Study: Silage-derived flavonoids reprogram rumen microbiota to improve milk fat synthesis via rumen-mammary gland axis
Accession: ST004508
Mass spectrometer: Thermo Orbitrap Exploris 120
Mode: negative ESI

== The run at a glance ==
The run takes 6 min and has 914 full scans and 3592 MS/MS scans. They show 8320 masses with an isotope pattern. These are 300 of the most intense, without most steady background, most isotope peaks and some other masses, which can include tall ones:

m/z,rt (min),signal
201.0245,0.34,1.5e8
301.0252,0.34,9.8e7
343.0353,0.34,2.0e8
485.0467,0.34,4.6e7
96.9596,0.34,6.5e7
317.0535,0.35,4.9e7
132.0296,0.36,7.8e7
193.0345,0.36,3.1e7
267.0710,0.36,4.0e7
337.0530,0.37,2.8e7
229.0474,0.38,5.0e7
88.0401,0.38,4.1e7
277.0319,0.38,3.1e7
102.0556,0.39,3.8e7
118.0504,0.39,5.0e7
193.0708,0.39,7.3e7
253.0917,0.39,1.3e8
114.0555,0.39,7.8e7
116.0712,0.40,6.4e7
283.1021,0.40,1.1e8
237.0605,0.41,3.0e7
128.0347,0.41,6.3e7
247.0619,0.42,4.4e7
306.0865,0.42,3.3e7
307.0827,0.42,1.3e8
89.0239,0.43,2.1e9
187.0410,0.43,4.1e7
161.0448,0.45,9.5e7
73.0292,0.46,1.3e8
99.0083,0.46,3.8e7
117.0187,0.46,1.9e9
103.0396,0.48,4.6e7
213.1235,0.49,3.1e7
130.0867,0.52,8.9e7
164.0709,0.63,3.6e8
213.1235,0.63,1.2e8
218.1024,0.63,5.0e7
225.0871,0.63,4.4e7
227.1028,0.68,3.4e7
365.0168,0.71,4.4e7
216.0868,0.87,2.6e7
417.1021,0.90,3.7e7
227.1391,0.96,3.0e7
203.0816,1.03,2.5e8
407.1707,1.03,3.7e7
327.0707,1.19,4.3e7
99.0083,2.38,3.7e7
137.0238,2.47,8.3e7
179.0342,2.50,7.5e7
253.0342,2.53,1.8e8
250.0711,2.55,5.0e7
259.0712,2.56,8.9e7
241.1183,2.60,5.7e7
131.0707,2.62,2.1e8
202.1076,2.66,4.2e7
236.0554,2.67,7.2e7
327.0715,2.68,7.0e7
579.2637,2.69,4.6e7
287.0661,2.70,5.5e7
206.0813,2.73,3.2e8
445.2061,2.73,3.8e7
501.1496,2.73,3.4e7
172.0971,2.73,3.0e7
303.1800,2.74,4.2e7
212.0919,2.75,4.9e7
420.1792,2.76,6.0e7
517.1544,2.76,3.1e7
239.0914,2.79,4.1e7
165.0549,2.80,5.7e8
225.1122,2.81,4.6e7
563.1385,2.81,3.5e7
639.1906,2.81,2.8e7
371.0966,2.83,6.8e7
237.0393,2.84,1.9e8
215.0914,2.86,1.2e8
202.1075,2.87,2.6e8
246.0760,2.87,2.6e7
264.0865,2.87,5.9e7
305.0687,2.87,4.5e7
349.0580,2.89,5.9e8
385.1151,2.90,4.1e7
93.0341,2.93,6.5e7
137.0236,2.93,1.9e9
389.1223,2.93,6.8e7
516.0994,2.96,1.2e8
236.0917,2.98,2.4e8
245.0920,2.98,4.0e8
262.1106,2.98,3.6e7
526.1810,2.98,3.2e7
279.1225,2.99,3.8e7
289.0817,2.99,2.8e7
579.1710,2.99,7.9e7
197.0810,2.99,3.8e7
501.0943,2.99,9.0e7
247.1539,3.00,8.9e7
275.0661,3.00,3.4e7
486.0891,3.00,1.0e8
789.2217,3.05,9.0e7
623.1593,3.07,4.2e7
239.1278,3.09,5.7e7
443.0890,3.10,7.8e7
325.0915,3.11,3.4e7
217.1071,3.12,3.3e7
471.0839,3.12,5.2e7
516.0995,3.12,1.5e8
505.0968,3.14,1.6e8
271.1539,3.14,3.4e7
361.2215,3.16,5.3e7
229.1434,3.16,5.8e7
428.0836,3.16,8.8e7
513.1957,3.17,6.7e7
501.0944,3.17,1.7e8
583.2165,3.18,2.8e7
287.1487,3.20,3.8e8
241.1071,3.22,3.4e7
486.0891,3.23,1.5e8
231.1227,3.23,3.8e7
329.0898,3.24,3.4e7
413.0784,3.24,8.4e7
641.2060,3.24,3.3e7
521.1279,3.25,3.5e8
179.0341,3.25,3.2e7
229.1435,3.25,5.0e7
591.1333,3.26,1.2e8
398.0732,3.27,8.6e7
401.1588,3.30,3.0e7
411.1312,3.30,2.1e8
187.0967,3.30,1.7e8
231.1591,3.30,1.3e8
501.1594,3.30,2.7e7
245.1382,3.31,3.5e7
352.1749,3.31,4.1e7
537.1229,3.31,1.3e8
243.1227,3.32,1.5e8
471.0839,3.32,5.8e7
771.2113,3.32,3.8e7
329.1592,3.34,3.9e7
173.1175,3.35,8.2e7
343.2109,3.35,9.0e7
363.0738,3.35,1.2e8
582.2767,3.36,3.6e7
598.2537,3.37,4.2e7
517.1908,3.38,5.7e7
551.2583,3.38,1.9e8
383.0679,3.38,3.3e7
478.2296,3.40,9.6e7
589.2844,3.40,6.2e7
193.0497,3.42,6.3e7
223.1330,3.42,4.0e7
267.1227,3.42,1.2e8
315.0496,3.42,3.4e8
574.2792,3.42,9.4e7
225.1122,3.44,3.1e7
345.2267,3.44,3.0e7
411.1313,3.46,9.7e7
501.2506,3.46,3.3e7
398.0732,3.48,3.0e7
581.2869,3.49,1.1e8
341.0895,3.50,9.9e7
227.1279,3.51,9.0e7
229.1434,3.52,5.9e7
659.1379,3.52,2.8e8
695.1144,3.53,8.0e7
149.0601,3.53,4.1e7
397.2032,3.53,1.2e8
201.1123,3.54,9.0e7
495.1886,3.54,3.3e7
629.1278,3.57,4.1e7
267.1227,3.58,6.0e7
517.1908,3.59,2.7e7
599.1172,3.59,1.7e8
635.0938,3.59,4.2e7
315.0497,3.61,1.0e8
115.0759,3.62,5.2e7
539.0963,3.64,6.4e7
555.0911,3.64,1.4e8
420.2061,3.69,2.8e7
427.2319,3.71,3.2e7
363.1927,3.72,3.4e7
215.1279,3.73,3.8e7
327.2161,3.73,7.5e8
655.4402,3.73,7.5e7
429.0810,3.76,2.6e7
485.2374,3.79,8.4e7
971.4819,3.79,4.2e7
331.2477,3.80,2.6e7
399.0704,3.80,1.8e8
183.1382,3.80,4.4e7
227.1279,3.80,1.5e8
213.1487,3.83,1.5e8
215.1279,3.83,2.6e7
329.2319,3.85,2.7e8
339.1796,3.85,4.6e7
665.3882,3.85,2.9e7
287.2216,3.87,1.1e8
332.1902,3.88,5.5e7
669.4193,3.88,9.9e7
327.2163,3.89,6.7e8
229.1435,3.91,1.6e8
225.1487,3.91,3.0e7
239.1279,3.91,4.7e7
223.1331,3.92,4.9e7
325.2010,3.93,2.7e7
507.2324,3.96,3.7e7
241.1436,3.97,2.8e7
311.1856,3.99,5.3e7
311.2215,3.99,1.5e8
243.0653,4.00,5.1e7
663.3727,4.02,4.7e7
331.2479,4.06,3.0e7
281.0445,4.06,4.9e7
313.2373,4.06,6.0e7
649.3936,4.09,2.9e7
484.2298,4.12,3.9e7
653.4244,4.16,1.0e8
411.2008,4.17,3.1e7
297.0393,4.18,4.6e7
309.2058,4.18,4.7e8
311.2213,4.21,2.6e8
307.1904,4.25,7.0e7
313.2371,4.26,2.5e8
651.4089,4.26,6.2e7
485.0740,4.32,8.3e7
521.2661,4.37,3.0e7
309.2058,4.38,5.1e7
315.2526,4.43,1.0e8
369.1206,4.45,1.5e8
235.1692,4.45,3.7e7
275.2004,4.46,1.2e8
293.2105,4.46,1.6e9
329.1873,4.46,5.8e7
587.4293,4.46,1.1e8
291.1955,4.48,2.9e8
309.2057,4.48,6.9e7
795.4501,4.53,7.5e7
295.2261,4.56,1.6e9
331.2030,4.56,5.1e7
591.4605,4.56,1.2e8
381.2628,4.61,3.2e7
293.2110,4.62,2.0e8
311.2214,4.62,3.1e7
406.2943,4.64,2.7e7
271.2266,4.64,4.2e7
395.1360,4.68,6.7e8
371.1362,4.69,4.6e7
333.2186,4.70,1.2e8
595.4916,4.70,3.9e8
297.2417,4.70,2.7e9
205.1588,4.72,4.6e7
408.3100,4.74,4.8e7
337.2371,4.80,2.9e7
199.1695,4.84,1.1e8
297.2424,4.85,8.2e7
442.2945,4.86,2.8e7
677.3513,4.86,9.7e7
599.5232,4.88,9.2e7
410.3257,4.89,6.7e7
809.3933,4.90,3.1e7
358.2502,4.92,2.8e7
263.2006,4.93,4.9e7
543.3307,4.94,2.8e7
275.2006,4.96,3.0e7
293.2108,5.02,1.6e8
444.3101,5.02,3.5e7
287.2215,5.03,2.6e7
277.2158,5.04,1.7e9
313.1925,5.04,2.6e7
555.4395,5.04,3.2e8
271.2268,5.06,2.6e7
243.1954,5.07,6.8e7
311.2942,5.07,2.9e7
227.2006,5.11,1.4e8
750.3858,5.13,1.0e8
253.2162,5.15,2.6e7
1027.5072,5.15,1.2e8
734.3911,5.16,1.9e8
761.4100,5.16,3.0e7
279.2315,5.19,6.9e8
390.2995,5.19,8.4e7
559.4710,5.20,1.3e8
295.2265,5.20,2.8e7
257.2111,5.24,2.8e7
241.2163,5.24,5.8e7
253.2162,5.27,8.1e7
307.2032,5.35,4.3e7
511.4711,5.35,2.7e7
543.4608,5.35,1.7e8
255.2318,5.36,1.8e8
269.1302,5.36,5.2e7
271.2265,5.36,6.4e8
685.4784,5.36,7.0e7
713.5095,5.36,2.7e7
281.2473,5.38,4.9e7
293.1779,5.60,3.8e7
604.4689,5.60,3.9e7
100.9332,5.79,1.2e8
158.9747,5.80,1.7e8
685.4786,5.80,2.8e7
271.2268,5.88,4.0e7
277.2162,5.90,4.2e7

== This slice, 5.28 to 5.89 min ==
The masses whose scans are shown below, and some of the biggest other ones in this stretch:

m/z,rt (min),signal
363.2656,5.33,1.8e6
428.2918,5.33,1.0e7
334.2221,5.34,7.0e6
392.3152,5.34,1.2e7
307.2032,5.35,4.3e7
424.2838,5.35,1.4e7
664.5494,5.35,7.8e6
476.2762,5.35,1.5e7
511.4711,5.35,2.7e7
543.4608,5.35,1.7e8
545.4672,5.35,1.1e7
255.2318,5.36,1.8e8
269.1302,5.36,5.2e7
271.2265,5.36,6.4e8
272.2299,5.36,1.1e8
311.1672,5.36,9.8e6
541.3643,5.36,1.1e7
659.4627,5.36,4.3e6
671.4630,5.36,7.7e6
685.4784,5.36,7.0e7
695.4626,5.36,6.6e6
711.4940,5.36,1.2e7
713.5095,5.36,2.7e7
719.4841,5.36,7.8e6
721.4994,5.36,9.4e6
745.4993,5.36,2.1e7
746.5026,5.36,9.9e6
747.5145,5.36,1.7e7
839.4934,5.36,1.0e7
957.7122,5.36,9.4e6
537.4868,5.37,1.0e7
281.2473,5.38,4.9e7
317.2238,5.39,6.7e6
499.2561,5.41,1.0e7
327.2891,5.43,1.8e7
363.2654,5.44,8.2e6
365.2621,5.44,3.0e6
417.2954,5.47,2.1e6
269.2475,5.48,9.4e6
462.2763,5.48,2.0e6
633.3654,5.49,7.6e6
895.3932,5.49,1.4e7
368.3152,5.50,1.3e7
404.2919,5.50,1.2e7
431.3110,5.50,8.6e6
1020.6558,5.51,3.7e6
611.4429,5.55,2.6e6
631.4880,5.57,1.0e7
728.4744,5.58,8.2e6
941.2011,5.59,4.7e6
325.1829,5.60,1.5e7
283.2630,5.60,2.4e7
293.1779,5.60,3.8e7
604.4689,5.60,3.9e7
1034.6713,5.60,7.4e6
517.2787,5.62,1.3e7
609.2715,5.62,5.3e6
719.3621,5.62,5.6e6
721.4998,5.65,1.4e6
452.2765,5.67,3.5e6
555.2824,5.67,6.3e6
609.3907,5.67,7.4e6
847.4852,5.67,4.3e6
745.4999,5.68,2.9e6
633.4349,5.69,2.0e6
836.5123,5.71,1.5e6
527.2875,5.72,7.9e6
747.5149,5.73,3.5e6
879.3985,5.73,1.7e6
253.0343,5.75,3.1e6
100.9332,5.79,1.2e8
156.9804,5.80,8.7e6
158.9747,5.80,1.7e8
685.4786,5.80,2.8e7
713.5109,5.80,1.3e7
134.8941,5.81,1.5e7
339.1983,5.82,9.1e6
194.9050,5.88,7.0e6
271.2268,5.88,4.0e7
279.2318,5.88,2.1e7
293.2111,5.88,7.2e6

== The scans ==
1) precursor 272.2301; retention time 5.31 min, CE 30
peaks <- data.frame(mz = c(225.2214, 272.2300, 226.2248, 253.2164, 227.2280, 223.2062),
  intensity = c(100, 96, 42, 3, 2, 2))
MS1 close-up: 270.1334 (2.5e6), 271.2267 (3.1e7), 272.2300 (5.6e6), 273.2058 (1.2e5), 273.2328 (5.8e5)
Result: Ion formula C16H31O3-; adduct and structure open. What was isolated is the M+1 isotope of that ion.

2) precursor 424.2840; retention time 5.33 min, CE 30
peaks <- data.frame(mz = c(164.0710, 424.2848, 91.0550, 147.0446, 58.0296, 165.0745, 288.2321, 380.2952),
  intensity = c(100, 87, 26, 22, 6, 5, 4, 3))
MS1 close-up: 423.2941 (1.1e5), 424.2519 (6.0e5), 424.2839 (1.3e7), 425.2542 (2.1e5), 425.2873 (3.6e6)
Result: Ion formula C27H38NO3-; adduct and structure open. Likely class: Carboxylic acids and derivatives.
Peaks: 58.0296: C2H4NO-; 91.0550: C7H7-; 147.0446: C9H7O2-; 164.0710: C9H10NO2-; 424.2848: C27H38NO3- (precursor)

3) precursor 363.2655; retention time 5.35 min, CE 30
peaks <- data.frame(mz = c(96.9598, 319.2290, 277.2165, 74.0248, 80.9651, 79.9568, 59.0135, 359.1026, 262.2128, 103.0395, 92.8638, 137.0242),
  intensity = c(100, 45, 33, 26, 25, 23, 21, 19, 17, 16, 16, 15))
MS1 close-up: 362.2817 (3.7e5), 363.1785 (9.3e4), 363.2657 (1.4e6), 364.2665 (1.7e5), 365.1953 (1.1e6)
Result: Fragments with one fitting formula: 103.0395 C4H7O3-, 74.0248 C2H4NO2-, 59.0135 C2H3O2-. Possible markers: 74.0248 (glycinate). No formula scored well. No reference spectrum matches.

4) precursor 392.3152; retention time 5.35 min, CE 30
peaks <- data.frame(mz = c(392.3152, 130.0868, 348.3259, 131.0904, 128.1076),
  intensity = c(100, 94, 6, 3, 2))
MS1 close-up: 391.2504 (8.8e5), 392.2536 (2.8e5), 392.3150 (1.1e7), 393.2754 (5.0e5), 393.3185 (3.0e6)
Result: Likely the lipid FA 18:2 amide of leucine (C24H43NO3, [M-H]-).
Peaks: 130.0868: C6H12NO2-; 348.3259: C23H42NO-; 392.3152: C24H42NO3- (precursor)

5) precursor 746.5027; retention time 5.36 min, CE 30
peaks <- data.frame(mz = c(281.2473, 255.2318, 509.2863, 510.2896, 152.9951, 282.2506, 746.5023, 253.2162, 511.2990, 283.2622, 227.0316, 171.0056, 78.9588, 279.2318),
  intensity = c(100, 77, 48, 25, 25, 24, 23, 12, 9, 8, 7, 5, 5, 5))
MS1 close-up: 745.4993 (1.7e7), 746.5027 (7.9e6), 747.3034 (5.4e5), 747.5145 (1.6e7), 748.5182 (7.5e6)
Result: Ion formula C40H74O10P-; adduct and structure open. Likely class: Glycerophospholipids. What was isolated is the M+1 isotope of that ion.

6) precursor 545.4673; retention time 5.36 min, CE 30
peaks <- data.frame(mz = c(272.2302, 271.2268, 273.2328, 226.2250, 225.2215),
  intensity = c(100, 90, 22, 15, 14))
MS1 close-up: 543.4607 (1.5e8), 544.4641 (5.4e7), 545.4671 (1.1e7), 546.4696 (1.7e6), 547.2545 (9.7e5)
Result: Best ion formula, uncertain: C32H66O4P-.

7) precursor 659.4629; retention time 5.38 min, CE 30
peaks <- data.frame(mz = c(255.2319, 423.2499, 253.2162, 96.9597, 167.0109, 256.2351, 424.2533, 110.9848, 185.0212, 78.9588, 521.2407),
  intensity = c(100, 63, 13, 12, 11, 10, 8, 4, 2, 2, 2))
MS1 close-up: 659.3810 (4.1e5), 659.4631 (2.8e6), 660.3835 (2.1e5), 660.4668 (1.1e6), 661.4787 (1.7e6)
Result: [M-H]- of C36H69O8P; a weak lead is CCCCCCC=CCCCCCCCC(=O)OC(COC(=O)CCCCCCCCCCCCCCC)COP(=O)(O)OC or something close to it.
Peaks: 167.0109: C4H8O5P-; 253.2162: C16H29O2-; 255.2319: C16H31O2-; 423.2499: C20H40O7P-

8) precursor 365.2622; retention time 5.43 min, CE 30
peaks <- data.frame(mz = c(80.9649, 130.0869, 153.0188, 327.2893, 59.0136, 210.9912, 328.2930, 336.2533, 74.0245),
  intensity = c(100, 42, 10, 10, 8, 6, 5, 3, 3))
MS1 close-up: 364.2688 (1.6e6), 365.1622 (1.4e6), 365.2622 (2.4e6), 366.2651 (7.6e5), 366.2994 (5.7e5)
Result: Best ion formula, uncertain: C20H40ClO3-. What was isolated is the M+2 isotope of that ion.

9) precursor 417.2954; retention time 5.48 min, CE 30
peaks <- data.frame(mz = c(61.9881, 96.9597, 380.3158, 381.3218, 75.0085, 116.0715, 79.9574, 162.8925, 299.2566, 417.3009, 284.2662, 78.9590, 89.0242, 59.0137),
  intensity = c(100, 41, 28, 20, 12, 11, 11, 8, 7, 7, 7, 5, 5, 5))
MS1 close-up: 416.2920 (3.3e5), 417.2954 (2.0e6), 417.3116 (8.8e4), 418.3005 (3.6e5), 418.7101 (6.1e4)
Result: Fragments with one fitting formula: 116.0715 C5H10NO2-, 75.0085 C2H3O3-. No formula scored well. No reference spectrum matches.

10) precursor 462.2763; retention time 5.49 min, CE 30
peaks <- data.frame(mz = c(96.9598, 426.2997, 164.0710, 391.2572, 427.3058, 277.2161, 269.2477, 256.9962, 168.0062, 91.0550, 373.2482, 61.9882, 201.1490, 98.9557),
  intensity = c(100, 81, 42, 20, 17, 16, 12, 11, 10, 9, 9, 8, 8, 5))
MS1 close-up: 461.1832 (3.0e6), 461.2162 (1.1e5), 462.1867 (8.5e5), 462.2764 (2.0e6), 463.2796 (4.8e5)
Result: Ion formula C27H41ClNO3-; adduct and structure open. Another ion of the same compound would help confirm this.

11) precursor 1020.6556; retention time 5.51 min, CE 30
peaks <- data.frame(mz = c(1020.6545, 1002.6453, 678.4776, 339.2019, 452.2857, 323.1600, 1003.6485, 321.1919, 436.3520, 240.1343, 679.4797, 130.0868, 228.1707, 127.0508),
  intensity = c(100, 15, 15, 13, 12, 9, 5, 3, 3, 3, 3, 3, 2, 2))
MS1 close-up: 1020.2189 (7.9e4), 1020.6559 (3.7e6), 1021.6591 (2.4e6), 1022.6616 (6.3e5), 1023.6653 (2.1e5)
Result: Likely Surfactin B, CC(C)CCCCCCCCC1CC(=O)NC(CCC(=O)O)C(=O)NC(CC(C)C)C(=O)NC(CC(C)C)C(=O)NC(C(C)C)C(=O)NC(CC(=O)O)C(=O)NC(CC(C)C)C(=O)NC(CC(C)C)C(=O)O1 or a close isomer (C52H91N7O13, [M-H]-).
Ranked candidates for C52H91N7O13 [M-H]-: Surfactin B, CC(C)CCCCCCCCC1CC(=O)NC(CCC(=O)O)C(=O)NC(CC(C)C)C(=O)NC(CC(C)C)C(=O)NC(C(C)C)C(=O)NC(CC(=O)O)C(=O)NC(CC(C)C)C(=O)NC(CC(C)C)C(=O)O1, p=0.27; Surfactin, CCCCCCCCCCCC1CC(=O)NC(CCC(=O)O)C(=O)NC(CC(C)C)C(=O)NC(CC(C)C)C(=O)NC(C(C)C)C(=O)NC(CC(=O)O)C(=O)NC(CC(C)C)C(=O)NC(CC(C)C)C(=O)O1, p=0.16; CCC(C)C1NC(=O)C(CC(C)C)NC(=O)C(CC(=O)O)NC(=O)C(C(C)C)NC(=O)C(CC(C)C)NC(=O)C(CC(C)C)NC(=O)C(CCC(=O)O)NC(=O)CC(CCCCCCCCC(C)C)OC1=O, p=0.09; CCC(C)CCCCCCCC1CC(=O)NC(CCC(=O)O)C(=O)NC(CC(C)C)C(=O)NC(CC(C)C)C(=O)NC(C(C)C)C(=O)NC(CC(=O)O)C(=O)NC(CC(C)C)C(=O)NC(CC(C)C)C(=O)O1, p=0.05; CCCCCCCCCCCCCC1OC(=O)C(CC(C)C)NC(=O)C(CC(C)C)NC(=O)C(CC(=O)O)NC(=O)C(C(C)C)NC(=O)C(CC(C)C)NC(=O)C(C(C)C)NC(=O)C(CCC(=O)O)NC1=O, p=0.03; other, p=0.40
Peaks: 127.0508: C5H7N2O2-; 130.0868: C6H12NO2-; 228.1707: C11H22N3O2-; 240.1343: C11H18N3O3-; 321.1919: C16H25N4O3-; 323.1600: C16H23N2O5-; 436.3520: C25H46N3O3-; 1002.6453: C52H88N7O12-; 1020.6545: C52H90N7O13- (precursor)

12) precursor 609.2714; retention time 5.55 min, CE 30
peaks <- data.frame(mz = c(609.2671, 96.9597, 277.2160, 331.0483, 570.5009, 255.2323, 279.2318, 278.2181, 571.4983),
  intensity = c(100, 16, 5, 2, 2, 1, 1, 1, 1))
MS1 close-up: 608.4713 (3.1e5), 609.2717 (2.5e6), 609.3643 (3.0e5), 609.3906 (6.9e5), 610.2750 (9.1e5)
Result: Tentative formulas, best first: C31H45O10S- 0.89. If right, neutral C31H46O10S, [M-H]-. If C31H45O10S-: fragment formulas: 331.0483 C13H15O8S-, 277.2160 C18H29O2-, 255.2323 C16H31O2-, 96.9597 HO4S-. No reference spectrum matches.

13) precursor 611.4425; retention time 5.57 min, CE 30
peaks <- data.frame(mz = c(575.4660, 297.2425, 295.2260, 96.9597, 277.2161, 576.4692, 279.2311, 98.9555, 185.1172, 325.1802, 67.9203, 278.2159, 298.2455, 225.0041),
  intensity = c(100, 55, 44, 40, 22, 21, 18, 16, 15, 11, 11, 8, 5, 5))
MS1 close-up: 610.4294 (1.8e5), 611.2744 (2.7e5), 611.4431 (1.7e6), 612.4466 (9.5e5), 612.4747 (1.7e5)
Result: Best ion formula, uncertain: C35H64O6P-. Another ion of the same compound would help confirm this.

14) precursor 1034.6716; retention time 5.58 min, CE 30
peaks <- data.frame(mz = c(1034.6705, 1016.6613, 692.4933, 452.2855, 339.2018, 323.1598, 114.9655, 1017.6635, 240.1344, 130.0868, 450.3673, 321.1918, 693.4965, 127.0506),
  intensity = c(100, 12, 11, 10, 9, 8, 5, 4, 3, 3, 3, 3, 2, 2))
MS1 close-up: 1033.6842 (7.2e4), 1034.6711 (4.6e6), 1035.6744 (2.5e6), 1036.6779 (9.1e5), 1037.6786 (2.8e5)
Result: [M-H]- of C53H93N7O13: Surfactin C, CC(C)CCCCCCCCCC1CC(O)=NC(CCC(=O)O)C(O)=NC(CC(C)C)C(O)=NC(CC(C)C)C(O)=NC(C(C)C)C(O)=NC(CC(=O)O)C(O)=NC(CC(C)C)C(O)=NC(CC(C)C)C(=O)O1, or an isomer much like it.
Ranked candidates for C53H93N7O13 [M-H]-: Surfactin C, CC(C)CCCCCCCCCC1CC(O)=NC(CCC(=O)O)C(O)=NC(CC(C)C)C(O)=NC(CC(C)C)C(O)=NC(C(C)C)C(O)=NC(CC(=O)O)C(O)=NC(CC(C)C)C(O)=NC(CC(C)C)C(=O)O1, p=0.44; CC(C)CCCCCCCCCCC1OC(=O)C(CC(C)C)NC(=O)C(CC(C)C)NC(=O)C(CC(=O)O)NC(=O)C(C(C)C)NC(=O)C(CC(C)C)NC(=O)C(CC(C)C)NC(=O)C(CCC(=O)O)NC1=O, p=0.14; CCC(C)CCCCCCCCC1CC(O)=NC(CCC(=O)O)C(O)=NC(CC(C)C)C(O)=NC(CC(C)C)C(O)=NC(C(C)C)C(O)=NC(CC(=O)O)C(O)=NC(CC(C)C)C(O)=NC(CC(C)C)C(=O)O1, p=0.07; CCCCCCCCCCCCC1CC(=O)NC(CCC(=O)O)C(=O)NC(CC(C)C)C(=O)NC(CC(C)C)C(=O)NC(C(C)C)C(=O)NC(CC(=O)O)C(=O)NC(CC(C)C)C(=O)NC(CC(C)C)C(=O)O1, p=0.05; Esperin, CCCCCCCCCCCCC1CC(=O)NC(CCC(=O)O)C(=O)NC(CC(C)C)C(=O)NC(CC(C)C)C(=O)NC(C(C)C)C(=O)NC(C(=O)NC(CC(C)C)C(=O)NC(CC(C)C)C(=O)O)CC(=O)O1, p=0.04; other, p=0.26
Peaks: 127.0506: C5H7N2O2-; 130.0868: C6H12NO2-; 240.1344: C11H18N3O3-; 321.1918: C16H25N4O3-; 323.1598: C16H23N2O5-; 450.3673: C26H48N3O3-; 1016.6613: C53H90N7O12-; 1034.6705: C53H92N7O13- (precursor)

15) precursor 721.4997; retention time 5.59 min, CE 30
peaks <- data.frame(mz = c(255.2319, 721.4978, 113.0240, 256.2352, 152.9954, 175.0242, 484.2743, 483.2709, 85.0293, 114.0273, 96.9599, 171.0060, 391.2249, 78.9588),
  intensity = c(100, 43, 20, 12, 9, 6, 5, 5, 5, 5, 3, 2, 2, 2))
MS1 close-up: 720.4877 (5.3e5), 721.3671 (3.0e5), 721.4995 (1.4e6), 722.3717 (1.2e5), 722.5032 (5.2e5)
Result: The fragments point to phosphatidylglycerol (or its isomer BMP): PG 16:0_16:0, C38H75O10P, [M-H]-.
Peaks: 85.0293: C4H5O2-; 113.0240: C5H5O3-; 152.9954: C3H6O5P-; 175.0242: C6H7O6-; 255.2319: C16H31O2-; 483.2709: C22H44O9P-; 721.4978: C38H74O10P- (precursor)

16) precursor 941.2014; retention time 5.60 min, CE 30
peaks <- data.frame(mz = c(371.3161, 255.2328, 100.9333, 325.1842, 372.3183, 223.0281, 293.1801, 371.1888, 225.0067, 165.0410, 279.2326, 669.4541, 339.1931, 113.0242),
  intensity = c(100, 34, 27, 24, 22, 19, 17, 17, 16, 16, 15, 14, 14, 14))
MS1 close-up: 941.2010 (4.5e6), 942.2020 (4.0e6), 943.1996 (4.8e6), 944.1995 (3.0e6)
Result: Fragments with one fitting formula: 165.0410 C6H5N4O2-, 113.0242 C5H5O3-. No formula scored well. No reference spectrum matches.

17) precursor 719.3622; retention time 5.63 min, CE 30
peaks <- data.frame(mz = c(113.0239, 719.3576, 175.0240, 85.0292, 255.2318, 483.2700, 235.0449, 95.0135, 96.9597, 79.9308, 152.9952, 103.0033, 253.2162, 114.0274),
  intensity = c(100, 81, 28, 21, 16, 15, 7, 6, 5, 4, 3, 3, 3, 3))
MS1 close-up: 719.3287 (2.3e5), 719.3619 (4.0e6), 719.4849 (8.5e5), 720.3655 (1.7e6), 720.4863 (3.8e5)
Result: Fragments with one fitting formula: 113.0239 C5H5O3-, 95.0135 C5H3O2-, 85.0292 C4H5O2-. Possible markers: 113.0239 (hexuronic acid or hexose fragment). No formula scored well. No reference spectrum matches.

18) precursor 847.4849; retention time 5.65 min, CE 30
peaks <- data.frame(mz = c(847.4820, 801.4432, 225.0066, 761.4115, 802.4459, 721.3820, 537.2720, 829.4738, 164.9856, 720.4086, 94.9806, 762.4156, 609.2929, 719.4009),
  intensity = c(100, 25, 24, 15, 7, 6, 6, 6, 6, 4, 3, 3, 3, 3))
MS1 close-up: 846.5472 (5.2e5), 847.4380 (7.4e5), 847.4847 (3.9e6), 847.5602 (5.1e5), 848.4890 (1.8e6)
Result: Losses from the precursor: H2O to 829.4738, C2H6O to 801.4432. No formula scored well. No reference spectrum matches.

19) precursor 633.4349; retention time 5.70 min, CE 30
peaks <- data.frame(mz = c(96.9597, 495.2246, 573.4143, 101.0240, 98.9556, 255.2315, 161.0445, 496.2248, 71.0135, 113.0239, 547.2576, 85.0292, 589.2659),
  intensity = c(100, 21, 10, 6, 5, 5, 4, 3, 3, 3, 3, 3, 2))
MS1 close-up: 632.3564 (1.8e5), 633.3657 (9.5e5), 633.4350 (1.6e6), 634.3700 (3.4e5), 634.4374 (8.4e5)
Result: Losses from the precursor: C2H4O2 to 573.4143. Fragments with one fitting formula: 101.0240 C4H5O3-. No formula scored well. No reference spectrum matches.

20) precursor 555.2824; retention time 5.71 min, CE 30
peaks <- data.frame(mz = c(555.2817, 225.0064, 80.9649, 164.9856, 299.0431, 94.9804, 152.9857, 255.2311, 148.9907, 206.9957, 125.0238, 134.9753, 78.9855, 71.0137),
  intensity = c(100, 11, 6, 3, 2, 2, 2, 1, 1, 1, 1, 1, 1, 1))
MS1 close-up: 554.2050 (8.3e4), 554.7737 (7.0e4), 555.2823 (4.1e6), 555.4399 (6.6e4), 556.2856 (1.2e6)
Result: Tentatively the lipid SQMG 16:0 (C25H48O11S, [M-H]-).
Peaks: 71.0137: C3H3O2-; 78.9855: CH3O2S-; 80.9649: HO3S-; 94.9804: CH3O3S-; 125.0238: C6H5O3-; 134.9753: C3H3O4S-; 148.9907: C4H5O4S-; 152.9857: C3H5O5S-; 164.9856: C4H5O5S-; 206.9957: C6H7O6S-; 225.0064: C6H9O7S-; 255.2311: C16H31O2-; 299.0431: C9H15O9S-; 555.2817: C25H47O11S- (precursor)

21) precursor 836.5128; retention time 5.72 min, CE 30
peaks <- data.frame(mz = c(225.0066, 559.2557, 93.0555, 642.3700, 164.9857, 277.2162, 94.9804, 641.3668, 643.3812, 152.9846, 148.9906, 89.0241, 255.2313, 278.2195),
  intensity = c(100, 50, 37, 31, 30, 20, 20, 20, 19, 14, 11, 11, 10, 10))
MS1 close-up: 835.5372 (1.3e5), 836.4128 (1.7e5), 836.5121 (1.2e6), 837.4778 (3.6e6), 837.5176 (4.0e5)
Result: Fragments with one fitting formula: 93.0555 C3H9O3-, 89.0241 C3H5O3-. No formula scored well. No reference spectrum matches.

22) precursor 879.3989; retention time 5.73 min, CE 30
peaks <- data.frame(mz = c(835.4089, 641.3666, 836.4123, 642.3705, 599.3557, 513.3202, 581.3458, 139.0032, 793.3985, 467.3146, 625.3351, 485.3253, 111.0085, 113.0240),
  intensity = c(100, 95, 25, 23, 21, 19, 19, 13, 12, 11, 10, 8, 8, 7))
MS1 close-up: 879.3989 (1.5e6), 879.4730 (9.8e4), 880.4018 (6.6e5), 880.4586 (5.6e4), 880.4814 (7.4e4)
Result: Losses from the precursor: CO2 to 835.4089, C3H2O3 to 793.3985. Fragments with one fitting formula: 113.0240 C5H5O3-, 111.0085 C5H3O3-. No formula scored well. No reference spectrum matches.

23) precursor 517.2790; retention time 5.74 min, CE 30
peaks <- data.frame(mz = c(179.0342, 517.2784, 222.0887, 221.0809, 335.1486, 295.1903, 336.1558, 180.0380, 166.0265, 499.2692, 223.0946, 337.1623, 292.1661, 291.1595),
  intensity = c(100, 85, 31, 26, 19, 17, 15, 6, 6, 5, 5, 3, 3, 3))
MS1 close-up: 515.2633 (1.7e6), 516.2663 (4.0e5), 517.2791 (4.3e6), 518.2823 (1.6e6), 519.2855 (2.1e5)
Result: Likely formula C29H42O8 ([M-H]-, ion C29H41O8-).
Peaks: 179.0342: C9H7O4-; 221.0809: C12H13O4-; 222.0887: C12H14O4-•; 295.1903: C17H27O4-; 335.1486: C18H23O6-; 336.1558: C18H24O6-•; 499.2692: C29H39O7-; 517.2784: C29H41O8- (precursor)

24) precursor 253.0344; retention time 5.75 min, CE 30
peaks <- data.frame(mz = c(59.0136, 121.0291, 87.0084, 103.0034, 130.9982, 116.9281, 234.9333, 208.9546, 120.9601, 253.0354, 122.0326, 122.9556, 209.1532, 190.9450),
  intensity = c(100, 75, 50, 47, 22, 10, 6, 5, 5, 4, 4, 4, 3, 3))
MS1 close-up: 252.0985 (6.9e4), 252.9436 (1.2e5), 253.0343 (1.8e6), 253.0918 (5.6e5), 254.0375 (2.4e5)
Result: Ion formula C11H9O7-; adduct and structure open.
Peaks: 59.0136: C2H3O2-; 87.0084: C3H3O3-; 103.0034: C3H3O4-; 121.0291: C7H5O2-; 130.9982: C4H3O5-; 253.0354: C11H9O7- (precursor)

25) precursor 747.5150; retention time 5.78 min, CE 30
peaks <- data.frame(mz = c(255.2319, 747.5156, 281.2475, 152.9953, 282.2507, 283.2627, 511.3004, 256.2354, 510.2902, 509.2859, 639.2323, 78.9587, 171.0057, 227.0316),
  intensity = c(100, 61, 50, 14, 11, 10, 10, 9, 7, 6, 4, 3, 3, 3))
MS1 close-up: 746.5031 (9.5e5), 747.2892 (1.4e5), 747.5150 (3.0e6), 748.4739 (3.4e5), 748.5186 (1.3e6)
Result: Fragments are those of a phosphatidylglycerol (or its isomer BMP). Mass fits PG 16:0_18:1, C40H77O10P, as [M-H]-.
Peaks: 152.9953: C3H6O5P-; 255.2319: C16H31O2-; 281.2475: C18H33O2-; 283.2627: C18H35O2-; 509.2859: C24H46O9P-; 747.5156: C40H76O10P- (precursor)

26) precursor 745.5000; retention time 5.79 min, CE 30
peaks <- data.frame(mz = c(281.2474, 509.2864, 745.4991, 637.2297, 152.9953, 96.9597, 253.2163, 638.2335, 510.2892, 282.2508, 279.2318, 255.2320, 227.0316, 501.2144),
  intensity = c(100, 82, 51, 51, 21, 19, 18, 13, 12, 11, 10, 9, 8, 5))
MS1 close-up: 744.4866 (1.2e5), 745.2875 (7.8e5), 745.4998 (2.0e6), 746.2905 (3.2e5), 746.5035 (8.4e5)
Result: Fragments are those of a phosphatidylglycerol (or its isomer BMP). Mass fits PG 34:2, C40H75O10P, as [M-H]-.
Peaks: 152.9953: C3H6O5P-; 227.0316: C6H12O7P-; 253.2163: C16H29O2-; 255.2320: C16H31O2-; 279.2318: C18H31O2-; 281.2474: C18H33O2-; 509.2864: C24H46O9P-; 745.4991: C40H74O10P- (precursor)

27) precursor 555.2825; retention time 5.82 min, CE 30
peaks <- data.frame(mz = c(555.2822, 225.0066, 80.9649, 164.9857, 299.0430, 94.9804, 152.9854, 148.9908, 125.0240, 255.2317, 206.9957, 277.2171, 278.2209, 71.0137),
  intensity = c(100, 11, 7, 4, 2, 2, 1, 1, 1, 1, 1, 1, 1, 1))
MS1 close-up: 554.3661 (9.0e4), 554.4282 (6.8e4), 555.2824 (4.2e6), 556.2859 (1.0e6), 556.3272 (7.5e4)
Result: Likely formula C25H48O11S ([M-H]-, ion C25H47O11S-). Likely class: Glycerolipids.
Peaks: 71.0137: C3H3O2-; 80.9649: HO3S-; 94.9804: CH3O3S-; 125.0240: C6H5O3-; 148.9908: C4H5O4S-; 152.9854: C3H5O5S-; 164.9857: C4H5O5S-; 206.9957: C6H7O6S-; 225.0066: C6H9O7S-; 255.2317: C16H31O2-; 277.2171: C18H29O2-; 299.0430: C9H15O9S-; 555.2822: C25H47O11S- (precursor)

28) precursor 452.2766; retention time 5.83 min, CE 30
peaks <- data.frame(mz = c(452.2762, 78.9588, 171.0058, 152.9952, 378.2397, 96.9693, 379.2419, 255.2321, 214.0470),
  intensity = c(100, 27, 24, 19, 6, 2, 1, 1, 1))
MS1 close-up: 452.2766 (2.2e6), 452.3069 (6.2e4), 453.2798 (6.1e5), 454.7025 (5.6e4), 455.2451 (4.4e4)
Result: Ion formula C21H43NO7P-; adduct and structure open.
Peaks: 78.9588: O3P-; 96.9693: H2O4P-; 152.9952: C3H6O5P-; 171.0058: C3H8O6P-; 378.2397: C18H37NO5P-; 452.2762: C21H43NO7P- (precursor)

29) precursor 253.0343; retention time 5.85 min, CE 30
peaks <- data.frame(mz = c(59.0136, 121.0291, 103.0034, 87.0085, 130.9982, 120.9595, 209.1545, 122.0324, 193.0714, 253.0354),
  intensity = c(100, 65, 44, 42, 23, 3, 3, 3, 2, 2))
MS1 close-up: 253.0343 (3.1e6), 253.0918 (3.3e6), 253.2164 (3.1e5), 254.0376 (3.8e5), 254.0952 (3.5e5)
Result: Ion formula C11H9O7-; adduct and structure open.
Peaks: 59.0136: C2H3O2-; 87.0085: C3H3O3-; 103.0034: C3H3O4-; 121.0291: C7H5O2-; 130.9982: C4H3O5-; 253.0354: C11H9O7- (precursor)

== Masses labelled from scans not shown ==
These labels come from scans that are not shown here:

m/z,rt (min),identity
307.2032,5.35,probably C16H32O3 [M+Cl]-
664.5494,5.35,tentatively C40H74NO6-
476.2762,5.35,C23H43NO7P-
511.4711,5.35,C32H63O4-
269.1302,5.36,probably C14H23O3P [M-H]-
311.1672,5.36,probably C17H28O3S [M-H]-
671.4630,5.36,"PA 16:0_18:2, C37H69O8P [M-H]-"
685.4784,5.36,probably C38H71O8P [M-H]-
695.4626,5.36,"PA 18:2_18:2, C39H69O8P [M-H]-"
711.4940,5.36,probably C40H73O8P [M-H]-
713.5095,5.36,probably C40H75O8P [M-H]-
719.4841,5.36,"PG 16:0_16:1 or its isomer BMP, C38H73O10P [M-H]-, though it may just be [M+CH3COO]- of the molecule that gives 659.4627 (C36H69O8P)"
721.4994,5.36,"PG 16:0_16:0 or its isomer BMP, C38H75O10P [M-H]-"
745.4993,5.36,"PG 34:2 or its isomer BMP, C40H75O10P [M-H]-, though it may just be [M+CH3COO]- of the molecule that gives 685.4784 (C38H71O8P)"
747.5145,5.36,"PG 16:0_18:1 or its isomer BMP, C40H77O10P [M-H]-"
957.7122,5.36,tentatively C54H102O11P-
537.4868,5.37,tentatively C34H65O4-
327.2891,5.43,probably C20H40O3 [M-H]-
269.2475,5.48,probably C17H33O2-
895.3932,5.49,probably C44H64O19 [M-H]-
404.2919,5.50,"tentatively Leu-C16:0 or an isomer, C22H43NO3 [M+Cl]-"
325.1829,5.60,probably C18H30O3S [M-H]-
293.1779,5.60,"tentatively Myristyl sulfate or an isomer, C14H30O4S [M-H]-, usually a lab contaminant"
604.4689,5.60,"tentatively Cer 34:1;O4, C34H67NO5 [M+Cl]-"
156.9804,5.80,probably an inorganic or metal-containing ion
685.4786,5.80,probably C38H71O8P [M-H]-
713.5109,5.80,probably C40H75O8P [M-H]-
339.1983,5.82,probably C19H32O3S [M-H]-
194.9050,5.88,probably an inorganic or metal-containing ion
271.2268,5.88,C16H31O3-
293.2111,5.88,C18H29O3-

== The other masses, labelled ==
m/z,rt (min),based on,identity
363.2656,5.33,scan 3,no label
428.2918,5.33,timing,probably [M+Cl]- of the molecule that gives 392.3152 (likely FA 18:2 amide of leucine)
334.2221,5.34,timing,probably [M+NO3]- of the molecule that gives 307.2032 (C16H32O3)
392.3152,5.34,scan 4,"likely FA 18:2 amide of leucine, C24H43NO3 [M-H]-"
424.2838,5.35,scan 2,C27H38NO3-
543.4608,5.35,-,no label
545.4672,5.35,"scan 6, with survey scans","probably an isotope peak of 543.4608, and not the ion that its scan alone suggests"
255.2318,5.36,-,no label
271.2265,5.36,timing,probably [M-H]- of the molecule that gives 307.2032 (C16H32O3)
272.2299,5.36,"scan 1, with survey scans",probably an isotope peak of 271.2265
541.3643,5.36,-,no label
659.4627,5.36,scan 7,"tentatively CCCCCCC=CCCCCCCCC(=O)OC(COC(=O)CCCCCCCCCCCCCCC)COP(=O)(O)OC or an isomer, C36H69O8P [M-H]-"
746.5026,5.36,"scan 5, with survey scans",probably an isotope peak of 745.4993
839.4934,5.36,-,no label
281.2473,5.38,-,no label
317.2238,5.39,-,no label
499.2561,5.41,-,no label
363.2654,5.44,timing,probably [M+Cl]- of the molecule that gives 327.2891 (C20H40O3)
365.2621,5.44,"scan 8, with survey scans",probably an isotope peak of 363.2654
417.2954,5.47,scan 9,no label
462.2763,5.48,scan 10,probably C27H41ClNO3-
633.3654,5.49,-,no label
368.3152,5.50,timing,probably [M-H]- of the molecule that gives 404.2919 (tentatively Leu-C16:0 or an isomer)
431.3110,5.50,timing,probably [M+NO3]- of the molecule that gives 404.2919 (tentatively Leu-C16:0 or an isomer)
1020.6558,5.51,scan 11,"likely Surfactin B or an isomer, C52H91N7O13 [M-H]-"
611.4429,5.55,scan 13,tentatively C35H64O6P-
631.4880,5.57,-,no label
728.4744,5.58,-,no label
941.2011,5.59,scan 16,no label
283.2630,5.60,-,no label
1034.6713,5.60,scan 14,"Surfactin C or an isomer, C53H93N7O13 [M-H]-"
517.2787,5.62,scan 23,probably C29H42O8 [M-H]-
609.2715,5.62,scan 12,no label
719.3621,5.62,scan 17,no label
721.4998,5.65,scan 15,"PG 16:0_16:0 or its isomer BMP, C38H75O10P [M-H]-"
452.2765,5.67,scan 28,C21H43NO7P-
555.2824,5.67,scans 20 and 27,"tentatively SQMG 16:0, C25H48O11S [M-H]-"
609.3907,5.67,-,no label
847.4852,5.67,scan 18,no label
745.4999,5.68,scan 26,"PG 34:2 or its isomer BMP, C40H75O10P [M-H]-"
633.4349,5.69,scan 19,no label
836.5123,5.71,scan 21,no label
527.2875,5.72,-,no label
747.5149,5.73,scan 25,"PG 16:0_18:1 or its isomer BMP, C40H77O10P [M-H]-"
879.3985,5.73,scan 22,no label
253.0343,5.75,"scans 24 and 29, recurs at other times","C11H9O7- (perhaps background, or a peak's tail)"
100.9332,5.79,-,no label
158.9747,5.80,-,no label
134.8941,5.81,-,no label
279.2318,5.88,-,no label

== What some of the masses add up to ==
- At 5.34 min, 2 masses probably come from one molecule, likely FA 18:2 amide of leucine (C24H43NO3): 392.3152 [M-H]- and 428.2918 [M+Cl]-.
- At 5.35 min, 3 masses probably come from one molecule, C16H32O3: 307.2032 [M+Cl]-, 271.2265 [M-H]- and 334.2221 [M+NO3]-.
- At 5.43 min, 2 masses probably come from one molecule, C20H40O3: 327.2891 [M-H]- and 363.2654 [M+Cl]-.
- At 5.50 min, 3 masses probably come from one molecule, tentatively Leu-C16:0 or an isomer (C22H43NO3): 404.2919 [M+Cl]-, 368.3152 [M-H]- and 431.3110 [M+NO3]-.